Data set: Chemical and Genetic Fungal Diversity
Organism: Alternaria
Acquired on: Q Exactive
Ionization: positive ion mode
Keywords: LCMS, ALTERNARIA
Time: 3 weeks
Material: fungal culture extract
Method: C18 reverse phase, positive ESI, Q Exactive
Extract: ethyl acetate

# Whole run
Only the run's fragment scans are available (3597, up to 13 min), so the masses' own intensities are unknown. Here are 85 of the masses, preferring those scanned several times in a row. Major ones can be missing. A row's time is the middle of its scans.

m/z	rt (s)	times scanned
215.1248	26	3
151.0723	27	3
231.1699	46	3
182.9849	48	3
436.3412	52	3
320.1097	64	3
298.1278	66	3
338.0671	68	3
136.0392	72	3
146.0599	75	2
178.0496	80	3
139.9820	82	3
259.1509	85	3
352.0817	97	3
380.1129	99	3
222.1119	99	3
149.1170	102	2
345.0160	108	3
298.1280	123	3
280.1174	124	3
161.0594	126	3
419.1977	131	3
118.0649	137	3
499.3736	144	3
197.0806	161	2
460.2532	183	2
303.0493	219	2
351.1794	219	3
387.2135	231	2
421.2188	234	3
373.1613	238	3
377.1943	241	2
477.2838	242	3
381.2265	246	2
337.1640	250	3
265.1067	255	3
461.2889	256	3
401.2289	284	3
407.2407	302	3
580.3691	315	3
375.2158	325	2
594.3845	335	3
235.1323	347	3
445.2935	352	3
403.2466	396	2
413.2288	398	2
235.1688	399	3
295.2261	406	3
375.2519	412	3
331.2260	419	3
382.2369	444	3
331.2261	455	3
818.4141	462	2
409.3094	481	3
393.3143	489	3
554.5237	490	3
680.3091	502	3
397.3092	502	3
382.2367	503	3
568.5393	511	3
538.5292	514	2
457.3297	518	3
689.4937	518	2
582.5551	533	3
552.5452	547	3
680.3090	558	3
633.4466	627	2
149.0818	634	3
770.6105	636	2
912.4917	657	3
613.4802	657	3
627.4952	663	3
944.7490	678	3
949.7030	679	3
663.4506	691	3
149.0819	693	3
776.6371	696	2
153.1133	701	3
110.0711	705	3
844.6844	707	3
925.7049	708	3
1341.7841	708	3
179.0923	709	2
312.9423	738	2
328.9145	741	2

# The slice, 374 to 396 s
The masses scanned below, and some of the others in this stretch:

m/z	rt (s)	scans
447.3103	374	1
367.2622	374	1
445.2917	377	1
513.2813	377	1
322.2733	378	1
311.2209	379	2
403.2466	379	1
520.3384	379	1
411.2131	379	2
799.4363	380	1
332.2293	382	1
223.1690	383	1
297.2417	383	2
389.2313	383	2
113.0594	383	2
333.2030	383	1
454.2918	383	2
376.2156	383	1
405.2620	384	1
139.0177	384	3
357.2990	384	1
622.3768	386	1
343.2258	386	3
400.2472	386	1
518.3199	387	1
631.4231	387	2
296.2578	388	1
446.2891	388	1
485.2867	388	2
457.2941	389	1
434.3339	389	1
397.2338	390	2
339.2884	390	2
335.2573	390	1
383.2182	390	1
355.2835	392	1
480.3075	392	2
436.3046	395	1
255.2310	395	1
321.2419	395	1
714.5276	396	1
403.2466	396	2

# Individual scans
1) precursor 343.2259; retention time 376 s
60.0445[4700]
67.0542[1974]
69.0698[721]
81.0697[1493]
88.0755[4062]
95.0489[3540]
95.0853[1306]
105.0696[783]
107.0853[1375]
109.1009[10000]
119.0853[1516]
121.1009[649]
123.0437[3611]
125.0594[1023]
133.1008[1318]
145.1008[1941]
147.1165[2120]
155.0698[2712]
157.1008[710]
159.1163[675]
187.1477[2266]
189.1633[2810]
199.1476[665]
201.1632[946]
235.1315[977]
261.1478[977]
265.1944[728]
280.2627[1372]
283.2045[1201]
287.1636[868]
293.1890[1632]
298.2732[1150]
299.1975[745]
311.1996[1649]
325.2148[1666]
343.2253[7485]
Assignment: Ion formula C22H31O3+; adduct and structure open. (p = 1.00).
Fragment ions:
343.2253 precursor
325.2148 C22H29O2+ (loss of H2O)
311.1996 C21H27O2+ (loss of CH4O)
293.1890 C21H25O+
287.1636 C18H23O3+ (loss of C4H8)
283.2045 C20H27O+ (loss of C2H4O2)
265.1944 C20H25+ (loss of C2H6O3)
261.1478 C16H21O3+ (loss of C6H10)
235.1315 C14H19O3+
201.1632 C15H21+
199.1476 C15H19+
189.1633 C14H21+
187.1477 C14H19+
159.1163 C12H15+
157.1008 C12H13+
155.0698 C8H11O3+
147.1165 C11H15+
145.1008 C11H13+
133.1008 C10H13+
125.0594 C7H9O2+
123.0437 C7H7O2+
119.0853 C9H11+
109.1009 C8H13+
107.0853 C8H11+
105.0696 C8H9+
95.0853 C7H11+
95.0489 C6H7O+
81.0697 C6H9+
69.0698 C5H9+
67.0542 C5H7+

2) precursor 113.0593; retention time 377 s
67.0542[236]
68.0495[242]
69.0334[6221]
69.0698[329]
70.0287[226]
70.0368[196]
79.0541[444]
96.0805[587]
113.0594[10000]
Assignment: Ion formula C6H9O2+; adduct and structure open. (p = 1.00).
Fragment ions:
113.0594 precursor
69.0698 C5H9+ (loss of CO2)
69.0334 C4H5O+ (loss of C2H4O)

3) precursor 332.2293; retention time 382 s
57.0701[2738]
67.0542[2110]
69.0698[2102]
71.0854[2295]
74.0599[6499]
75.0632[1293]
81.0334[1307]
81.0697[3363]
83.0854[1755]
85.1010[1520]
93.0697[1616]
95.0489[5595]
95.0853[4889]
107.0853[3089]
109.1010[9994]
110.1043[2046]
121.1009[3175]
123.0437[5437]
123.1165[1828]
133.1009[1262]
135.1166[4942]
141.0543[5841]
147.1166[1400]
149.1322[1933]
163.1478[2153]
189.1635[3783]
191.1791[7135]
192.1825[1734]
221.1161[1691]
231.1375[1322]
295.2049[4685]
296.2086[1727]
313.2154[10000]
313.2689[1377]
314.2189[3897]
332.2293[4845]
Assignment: Likely formula C21H30O3 ([M+H]+, ion C21H31O3+). What was isolated is the M+1 isotope of that ion. (p = 0.89)

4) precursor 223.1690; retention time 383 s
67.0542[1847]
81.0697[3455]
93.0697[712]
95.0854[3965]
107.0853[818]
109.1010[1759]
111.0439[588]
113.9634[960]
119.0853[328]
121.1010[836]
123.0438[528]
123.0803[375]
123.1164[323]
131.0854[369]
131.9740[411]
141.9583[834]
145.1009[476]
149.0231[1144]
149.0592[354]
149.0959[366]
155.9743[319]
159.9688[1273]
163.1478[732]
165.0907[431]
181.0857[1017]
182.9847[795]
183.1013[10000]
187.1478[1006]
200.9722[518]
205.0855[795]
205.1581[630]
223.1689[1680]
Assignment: Ion formula C14H23O2+; adduct and structure open.

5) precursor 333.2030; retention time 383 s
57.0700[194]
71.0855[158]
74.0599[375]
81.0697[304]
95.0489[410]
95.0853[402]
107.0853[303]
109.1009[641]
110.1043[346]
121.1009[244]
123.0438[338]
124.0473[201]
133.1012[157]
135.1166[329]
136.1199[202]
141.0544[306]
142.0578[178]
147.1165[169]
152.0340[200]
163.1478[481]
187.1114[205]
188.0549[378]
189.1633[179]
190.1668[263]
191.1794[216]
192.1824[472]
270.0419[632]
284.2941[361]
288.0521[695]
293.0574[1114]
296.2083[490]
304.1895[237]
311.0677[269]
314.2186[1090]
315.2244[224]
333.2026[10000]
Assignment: Ion formula probably C18H30NaO4+. This scan alone may not settle the call.

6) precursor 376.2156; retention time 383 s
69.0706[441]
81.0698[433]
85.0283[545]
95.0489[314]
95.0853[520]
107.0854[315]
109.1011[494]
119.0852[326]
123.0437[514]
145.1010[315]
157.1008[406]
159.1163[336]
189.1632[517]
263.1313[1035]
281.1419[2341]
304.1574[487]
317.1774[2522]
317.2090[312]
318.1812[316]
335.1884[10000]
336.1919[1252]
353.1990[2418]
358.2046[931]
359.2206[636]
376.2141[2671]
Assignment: By mass alone: 123.0437 C7H7O2+, 95.0853 C7H11+, 85.0283 C4H5O2+. No confident formula. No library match.

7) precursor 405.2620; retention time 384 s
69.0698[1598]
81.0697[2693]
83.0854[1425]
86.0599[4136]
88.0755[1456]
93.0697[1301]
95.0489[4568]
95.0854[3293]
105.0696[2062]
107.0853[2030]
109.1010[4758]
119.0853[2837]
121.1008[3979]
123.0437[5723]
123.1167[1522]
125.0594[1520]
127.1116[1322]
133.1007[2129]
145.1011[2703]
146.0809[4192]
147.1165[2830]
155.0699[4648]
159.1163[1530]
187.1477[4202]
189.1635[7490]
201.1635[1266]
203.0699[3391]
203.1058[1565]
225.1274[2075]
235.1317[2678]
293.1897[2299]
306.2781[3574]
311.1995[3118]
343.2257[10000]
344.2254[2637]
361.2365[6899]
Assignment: Ion formula probably C24H37O5+. This scan alone may not settle the call. (p = 0.81).
Fragment ions:
361.2365 C22H33O4+ (loss of C2H4O)
343.2257 C22H31O3+ (loss of C2H6O2)
311.1995 C21H27O2+
293.1897 C21H25O+
235.1317 C14H19O3+
203.1058 C13H15O2+
203.0699 C12H11O3+
201.1635 C15H21+
189.1635 C14H21+
187.1477 C14H19+
159.1163 C12H15+
155.0699 C8H11O3+
147.1165 C11H15+
145.1011 C11H13+
133.1007 C10H13+
127.1116 C8H15O+
125.0594 C7H9O2+
123.1167 C9H15+
123.0437 C7H7O2+
119.0853 C9H11+
109.1010 C8H13+
107.0853 C8H11+
105.0696 C8H9+
95.0854 C7H11+
95.0489 C6H7O+
93.0697 C7H9+
83.0854 C6H11+
81.0697 C6H9+
69.0698 C5H9+

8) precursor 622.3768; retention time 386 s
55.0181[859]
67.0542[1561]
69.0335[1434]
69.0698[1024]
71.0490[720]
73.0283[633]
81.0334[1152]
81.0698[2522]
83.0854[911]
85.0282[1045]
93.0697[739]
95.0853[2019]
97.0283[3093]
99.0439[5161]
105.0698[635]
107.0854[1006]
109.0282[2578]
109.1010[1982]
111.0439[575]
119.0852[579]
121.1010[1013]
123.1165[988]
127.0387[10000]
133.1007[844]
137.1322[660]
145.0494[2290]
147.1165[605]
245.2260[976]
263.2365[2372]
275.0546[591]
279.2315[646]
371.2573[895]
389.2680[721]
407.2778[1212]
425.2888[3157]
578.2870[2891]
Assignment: Likely formula C30H52O12 ([M+NH4]+, ion C30H56NO12+). (p = 0.99).
Fragment ions:
425.2888 C24H41O6+
279.2315 C18H31O2+
275.0546 C14H11O6+
263.2365 C18H31O+
245.2260 C18H29+
147.1165 C11H15+
145.0494 C6H9O4+
137.1322 C10H17+
133.1007 C10H13+
127.0387 C6H7O3+
123.1165 C9H15+
119.0852 C9H11+
111.0439 C6H7O2+
109.1010 C8H13+
109.0282 C6H5O2+
107.0854 C8H11+
105.0698 C8H9+
99.0439 C5H7O2+
97.0283 C5H5O2+
95.0853 C7H11+
93.0697 C7H9+
85.0282 C4H5O2+
83.0854 C6H11+
81.0698 C6H9+
81.0334 C5H5O+
73.0283 C3H5O2+
71.0490 C4H7O+
69.0698 C5H9+
69.0335 C4H5O+
67.0542 C5H7+
55.0181 C3H3O+
Chance of each structure for C30H52O12 [M+NH4]+:
CCCCCC=CCC=CCCCCCCCC(=O)OCC1(OC2OC(CO)C(O)C(O)C2O)OC(CO)C(O)C1O, p=0.06
CCCCCC=CCC=CCCCCCCCC(=O)OCC1OC(OC2(CO)OC(CO)C(O)C2O)C(O)C(O)C1O, p=0.06
CCCCCC=CCC=CCCCCCCCC(=O)OCC1OC(CO)(OC2OC(CO)C(O)C(O)C2O)C(O)C1O, p=0.03
CCCCCC=CCC=CCCCCCCCC(=O)OCC1OC(OC2OC(CO)C(O)C(O)C2O)C(O)C(O)C1O, p=0.03
something else, p=0.82

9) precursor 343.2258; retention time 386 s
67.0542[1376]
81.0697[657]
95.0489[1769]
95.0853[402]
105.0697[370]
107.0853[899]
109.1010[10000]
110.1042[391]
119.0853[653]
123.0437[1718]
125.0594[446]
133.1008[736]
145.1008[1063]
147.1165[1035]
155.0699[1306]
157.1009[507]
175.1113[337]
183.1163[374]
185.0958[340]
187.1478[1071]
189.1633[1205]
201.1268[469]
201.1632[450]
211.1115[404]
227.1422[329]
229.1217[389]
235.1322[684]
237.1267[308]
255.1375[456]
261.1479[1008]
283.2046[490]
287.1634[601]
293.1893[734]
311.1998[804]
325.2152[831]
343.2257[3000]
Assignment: Ion formula C22H31O3+; adduct and structure open. (p = 1.00). Class: Prenol lipids.
Fragment ions:
343.2257 precursor
325.2152 C22H29O2+ (loss of H2O)
311.1998 C21H27O2+ (loss of CH4O)
293.1893 C21H25O+
287.1634 C18H23O3+ (loss of C4H8)
283.2046 C20H27O+ (loss of C2H4O2)
261.1479 C16H21O3+ (loss of C6H10)
255.1375 C17H19O2+ (loss of C5H12O)
235.1322 C14H19O3+
211.1115 C15H15O+
201.1632 C15H21+
201.1268 C14H17O+
189.1633 C14H21+
187.1478 C14H19+
157.1009 C12H13+
155.0699 C8H11O3+
147.1165 C11H15+
145.1008 C11H13+
133.1008 C10H13+
125.0594 C7H9O2+
123.0437 C7H7O2+
119.0853 C9H11+
109.1010 C8H13+
107.0853 C8H11+
95.0853 C7H11+
95.0489 C6H7O+
81.0697 C6H9+
67.0542 C5H7+

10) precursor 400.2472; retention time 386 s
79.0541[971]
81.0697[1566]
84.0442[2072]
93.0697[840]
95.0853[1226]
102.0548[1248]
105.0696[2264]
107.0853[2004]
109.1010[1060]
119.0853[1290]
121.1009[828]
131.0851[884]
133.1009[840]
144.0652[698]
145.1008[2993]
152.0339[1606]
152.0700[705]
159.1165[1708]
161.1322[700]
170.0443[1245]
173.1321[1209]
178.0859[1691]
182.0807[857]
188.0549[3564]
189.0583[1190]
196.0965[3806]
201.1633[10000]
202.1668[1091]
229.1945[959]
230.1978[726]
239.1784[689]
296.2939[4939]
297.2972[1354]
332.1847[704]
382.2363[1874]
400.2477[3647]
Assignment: Likely formula C24H33NO4 ([M+H]+, ion C24H34NO4+). (p = 0.90).
Fragment ions:
400.2477 precursor
382.2363 C24H32NO3+ (loss of H2O)
332.1847 C19H26NO4+ (loss of C5H8)
239.1784 C18H23+
229.1945 C17H25+
201.1633 C15H21+
196.0965 C10H14NO3+
182.0807 C9H12NO3+
178.0859 C10H12NO2+
173.1321 C13H17+
170.0443 C7H8NO4+
161.1322 C12H17+
159.1165 C12H15+
152.0700 C8H10NO2+
152.0339 C7H6NO3+
145.1008 C11H13+
144.0652 C6H10NO3+
133.1009 C10H13+
131.0851 C10H11+
119.0853 C9H11+
109.1010 C8H13+
107.0853 C8H11+
105.0696 C8H9+
102.0548 C4H8NO2+
95.0853 C7H11+
93.0697 C7H9+
84.0442 C4H6NO+
81.0697 C6H9+
79.0541 C6H7+
Chance of each structure for C24H33NO4 [M+H]+:
CC=CC=CC1C=CC2CC(C)CCC2C1(C)C(=O)C1C(=O)NC(C(C)O)C1=O, p=0.26
CC=CC=CC1C=CC2CC(C)CCC2C1(C)C(O)=C1C(=O)C(CO)N(C)C1=O, p=0.16
something else, p=0.58

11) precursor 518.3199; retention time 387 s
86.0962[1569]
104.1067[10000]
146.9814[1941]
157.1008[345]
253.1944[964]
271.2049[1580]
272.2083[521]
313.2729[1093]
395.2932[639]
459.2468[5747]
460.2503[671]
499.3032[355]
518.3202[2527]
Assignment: [M+Na]+ of C24H50NO7P. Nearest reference: LPC 16:0; the fit is partial. The spectrum gives chain length, not branching or attachment site. Compound class: lysophosphatidylcholine.
Fragment ions:
518.3202 precursor
459.2468 C21H41NaO7P+ (loss of C3H9N)
313.2729 C19H37O3+
146.9814 C2H5NaO4P+
104.1067 C5H14NO+
86.0962 C5H12N+

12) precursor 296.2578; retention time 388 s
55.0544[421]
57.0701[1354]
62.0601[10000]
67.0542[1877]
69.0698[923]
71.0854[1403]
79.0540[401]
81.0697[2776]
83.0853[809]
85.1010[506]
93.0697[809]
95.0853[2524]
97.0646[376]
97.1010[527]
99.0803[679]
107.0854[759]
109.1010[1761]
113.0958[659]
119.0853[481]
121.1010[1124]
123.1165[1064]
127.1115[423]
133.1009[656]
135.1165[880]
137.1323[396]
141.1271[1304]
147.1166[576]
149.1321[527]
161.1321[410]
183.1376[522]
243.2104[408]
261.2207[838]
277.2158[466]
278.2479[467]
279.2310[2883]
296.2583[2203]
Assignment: NAE 16:2, C18H33NO2, [M+H]+; N-acylethanolamine by its class-specific fragments.
Fragment ions:
296.2583 precursor
279.2310 C18H31O2+ (loss of NH3)
278.2479 C18H32NO+ (loss of H2O)
261.2207 C18H29O+ (loss of H2O + NH3)
243.2104 C18H27+ (loss of 2 H2O + NH3)
183.1376 C11H19O2+
161.1321 C12H17+
149.1321 C11H17+
147.1166 C11H15+
141.1271 C9H17O+
135.1165 C10H15+
133.1009 C10H13+
127.1115 C8H15O+
123.1165 C9H15+
119.0853 C9H11+
113.0958 C7H13O+
109.1010 C8H13+
107.0854 C8H11+
99.0803 C6H11O+
97.1010 C7H13+
95.0853 C7H11+
93.0697 C7H9+
85.1010 C6H13+
83.0853 C6H11+
81.0697 C6H9+
79.0540 C6H7+
71.0854 C5H11+
69.0698 C5H9+
67.0542 C5H7+
62.0601 C2H8NO+
57.0701 C4H9+
55.0544 C4H7+

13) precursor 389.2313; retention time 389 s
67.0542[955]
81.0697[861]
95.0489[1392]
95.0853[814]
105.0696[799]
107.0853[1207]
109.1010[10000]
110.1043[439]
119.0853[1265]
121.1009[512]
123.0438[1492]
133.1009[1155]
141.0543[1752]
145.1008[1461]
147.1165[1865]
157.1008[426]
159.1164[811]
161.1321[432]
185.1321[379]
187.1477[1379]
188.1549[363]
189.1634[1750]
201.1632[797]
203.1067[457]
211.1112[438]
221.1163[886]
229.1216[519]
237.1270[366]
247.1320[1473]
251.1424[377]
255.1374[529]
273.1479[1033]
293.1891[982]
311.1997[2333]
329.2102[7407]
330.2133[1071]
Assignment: Likely formula C23H32O5 ([M+H]+, ion C23H33O5+). (p = 0.89). Class: Prenol lipids.
Fragment ions:
329.2102 C21H29O3+ (loss of C2H4O2)
311.1997 C21H27O2+ (loss of C2H6O3)
293.1891 C21H25O+
273.1479 C17H21O3+
255.1374 C17H19O2+
247.1320 C15H19O3+
229.1216 C15H17O2+
221.1163 C13H17O3+
211.1112 C15H15O+
203.1067 C13H15O2+
201.1632 C15H21+
189.1634 C14H21+
187.1477 C14H19+
161.1321 C12H17+
159.1164 C12H15+
157.1008 C12H13+
147.1165 C11H15+
145.1008 C11H13+
141.0543 C7H9O3+
133.1009 C10H13+
123.0438 C7H7O2+
119.0853 C9H11+
109.1010 C8H13+
107.0853 C8H11+
105.0696 C8H9+
95.0853 C7H11+
95.0489 C6H7O+
81.0697 C6H9+
67.0542 C5H7+
Chance of each structure for C23H32O5 [M+H]+:
Tricycloalternarene b, CC(=O)OCC(C)=CCCC(C)C1=CCC2(C)OC3=C(CC12)C(=O)C(O)CC3, p=0.11
CC(=O)OC(C)(C)C=CCC(C)C1=CCC2(C)OC3=C(CC12)C(=O)C(O)CC3 (in silico), p=0.04
CC(=O)OCC(C)=CCCC(C)C1=CCC2(C)OC3=C(CC12)C(=O)CCC3O (in silico), p=0.04
something else, p=0.81

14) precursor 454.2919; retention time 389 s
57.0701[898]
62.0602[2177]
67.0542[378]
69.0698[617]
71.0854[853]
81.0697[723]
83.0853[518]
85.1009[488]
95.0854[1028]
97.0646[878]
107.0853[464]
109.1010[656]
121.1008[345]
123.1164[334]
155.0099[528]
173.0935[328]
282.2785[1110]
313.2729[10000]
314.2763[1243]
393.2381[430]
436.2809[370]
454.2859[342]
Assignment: lysophosphatidylethanolamine; LPE 16:0; C21H44NO7P; [M+H]+.
Fragment ions:
393.2381 C19H38O6P+ (loss of C2H7NO)
313.2729 C19H37O3+
282.2785 C18H36NO+
155.0099 C3H8O5P+
109.1010 C8H13+
107.0853 C8H11+
97.0646 C6H9O+
95.0854 C7H11+
85.1009 C6H13+
83.0853 C6H11+
81.0697 C6H9+
71.0854 C5H11+
69.0698 C5H9+
62.0602 C2H8NO+
57.0701 C4H9+

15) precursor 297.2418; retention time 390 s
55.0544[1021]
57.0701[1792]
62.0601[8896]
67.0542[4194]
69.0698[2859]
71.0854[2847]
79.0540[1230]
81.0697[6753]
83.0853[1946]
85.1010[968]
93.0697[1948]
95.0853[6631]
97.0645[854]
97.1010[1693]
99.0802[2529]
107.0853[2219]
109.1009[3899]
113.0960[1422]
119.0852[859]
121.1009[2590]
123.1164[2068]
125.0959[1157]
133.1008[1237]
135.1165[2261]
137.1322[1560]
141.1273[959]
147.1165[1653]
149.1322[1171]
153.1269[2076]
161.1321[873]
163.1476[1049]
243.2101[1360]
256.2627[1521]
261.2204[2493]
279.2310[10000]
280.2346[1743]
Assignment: Ion formula C18H33O3+; adduct and structure open. (p = 1.00).
Fragment ions:
279.2310 C18H31O2+ (loss of H2O)
261.2204 C18H29O+ (loss of 2 H2O)
243.2101 C18H27+ (loss of 3 H2O)
163.1476 C12H19+
161.1321 C12H17+
153.1269 C10H17O+
149.1322 C11H17+
147.1165 C11H15+
141.1273 C9H17O+
137.1322 C10H17+
135.1165 C10H15+
133.1008 C10H13+
125.0959 C8H13O+
123.1164 C9H15+
119.0852 C9H11+
113.0960 C7H13O+
109.1009 C8H13+
107.0853 C8H11+
99.0802 C6H11O+
97.1010 C7H13+
97.0645 C6H9O+
95.0853 C7H11+
93.0697 C7H9+
85.1010 C6H13+
83.0853 C6H11+
81.0697 C6H9+
79.0540 C6H7+
71.0854 C5H11+
69.0698 C5H9+
67.0542 C5H7+
57.0701 C4H9+
55.0544 C4H7+

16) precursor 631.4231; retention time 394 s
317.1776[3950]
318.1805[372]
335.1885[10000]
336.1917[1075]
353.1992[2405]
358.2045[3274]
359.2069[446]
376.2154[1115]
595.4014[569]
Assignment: Ion formula probably C33H60NO10+. What was isolated is the M+1 isotope of that ion.

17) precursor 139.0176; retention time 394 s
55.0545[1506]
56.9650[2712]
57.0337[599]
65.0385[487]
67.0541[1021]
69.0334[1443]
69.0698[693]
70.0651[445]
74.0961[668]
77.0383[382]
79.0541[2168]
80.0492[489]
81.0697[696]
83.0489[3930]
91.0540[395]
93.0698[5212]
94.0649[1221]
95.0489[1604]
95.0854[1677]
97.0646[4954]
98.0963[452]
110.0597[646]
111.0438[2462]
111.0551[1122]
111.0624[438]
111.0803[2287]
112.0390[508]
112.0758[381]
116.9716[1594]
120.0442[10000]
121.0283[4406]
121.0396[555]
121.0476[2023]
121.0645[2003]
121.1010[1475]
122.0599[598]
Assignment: Probably not a sample metabolite as such: calcium adduct ion, CaC4H7N2O+. This scan alone may not settle the call. (p = 0.77)

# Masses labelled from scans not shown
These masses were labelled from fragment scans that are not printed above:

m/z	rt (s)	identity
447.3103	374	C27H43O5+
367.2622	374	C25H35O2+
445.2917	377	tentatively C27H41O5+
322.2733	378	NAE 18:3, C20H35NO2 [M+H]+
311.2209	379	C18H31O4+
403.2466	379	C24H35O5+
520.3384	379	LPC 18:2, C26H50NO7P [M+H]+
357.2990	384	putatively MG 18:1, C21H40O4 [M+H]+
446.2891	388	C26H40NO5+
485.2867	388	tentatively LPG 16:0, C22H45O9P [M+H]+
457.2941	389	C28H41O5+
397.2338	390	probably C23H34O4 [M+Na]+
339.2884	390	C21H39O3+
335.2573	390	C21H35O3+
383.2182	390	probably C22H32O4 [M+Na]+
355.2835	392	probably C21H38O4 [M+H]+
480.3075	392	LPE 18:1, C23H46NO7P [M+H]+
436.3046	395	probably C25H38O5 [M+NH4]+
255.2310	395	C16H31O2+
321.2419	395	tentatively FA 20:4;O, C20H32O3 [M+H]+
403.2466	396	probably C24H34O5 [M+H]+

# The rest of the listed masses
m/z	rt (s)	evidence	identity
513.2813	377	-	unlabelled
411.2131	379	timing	probably [M+Na]+ of the molecule that gives 389.2313 (C23H32O5)
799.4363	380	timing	probably [2M+Na]+ of the molecule that gives 389.2313 (C23H32O5)
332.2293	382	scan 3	perhaps an isotope peak of C21H31O3+
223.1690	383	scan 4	probably C14H23O2+
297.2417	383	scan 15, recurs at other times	C18H33O3+ (perhaps background, or a peak's tail)
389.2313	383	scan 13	probably C23H32O5 [M+H]+
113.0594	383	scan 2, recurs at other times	C6H9O2+ (perhaps background, or a peak's tail)
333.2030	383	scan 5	tentatively C18H30NaO4+
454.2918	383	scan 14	LPE 16:0, C21H44NO7P [M+H]+
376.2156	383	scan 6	unlabelled
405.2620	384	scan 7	tentatively C24H37O5+
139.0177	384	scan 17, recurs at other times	probably a calcium adduct ion (perhaps background, or a peak's tail)
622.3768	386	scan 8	probably C30H52O12 [M+NH4]+
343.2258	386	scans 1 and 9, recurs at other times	C22H31O3+ (perhaps background, or a peak's tail)
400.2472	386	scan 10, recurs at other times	probably C24H33NO4 [M+H]+ (perhaps background, or a peak's tail)
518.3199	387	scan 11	tentatively LPC 16:0 or an isomer, C24H50NO7P [M+Na]+
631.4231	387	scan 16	perhaps an isotope peak of C33H60NO10+
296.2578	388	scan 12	NAE 16:2, C18H33NO2 [M+H]+
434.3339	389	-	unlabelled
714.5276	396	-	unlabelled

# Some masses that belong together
- At 383 s, 3 masses probably come from one molecule, C23H32O5: 389.2313 [M+H]+, 411.2131 [M+Na]+ and 799.4363 [2M+Na]+.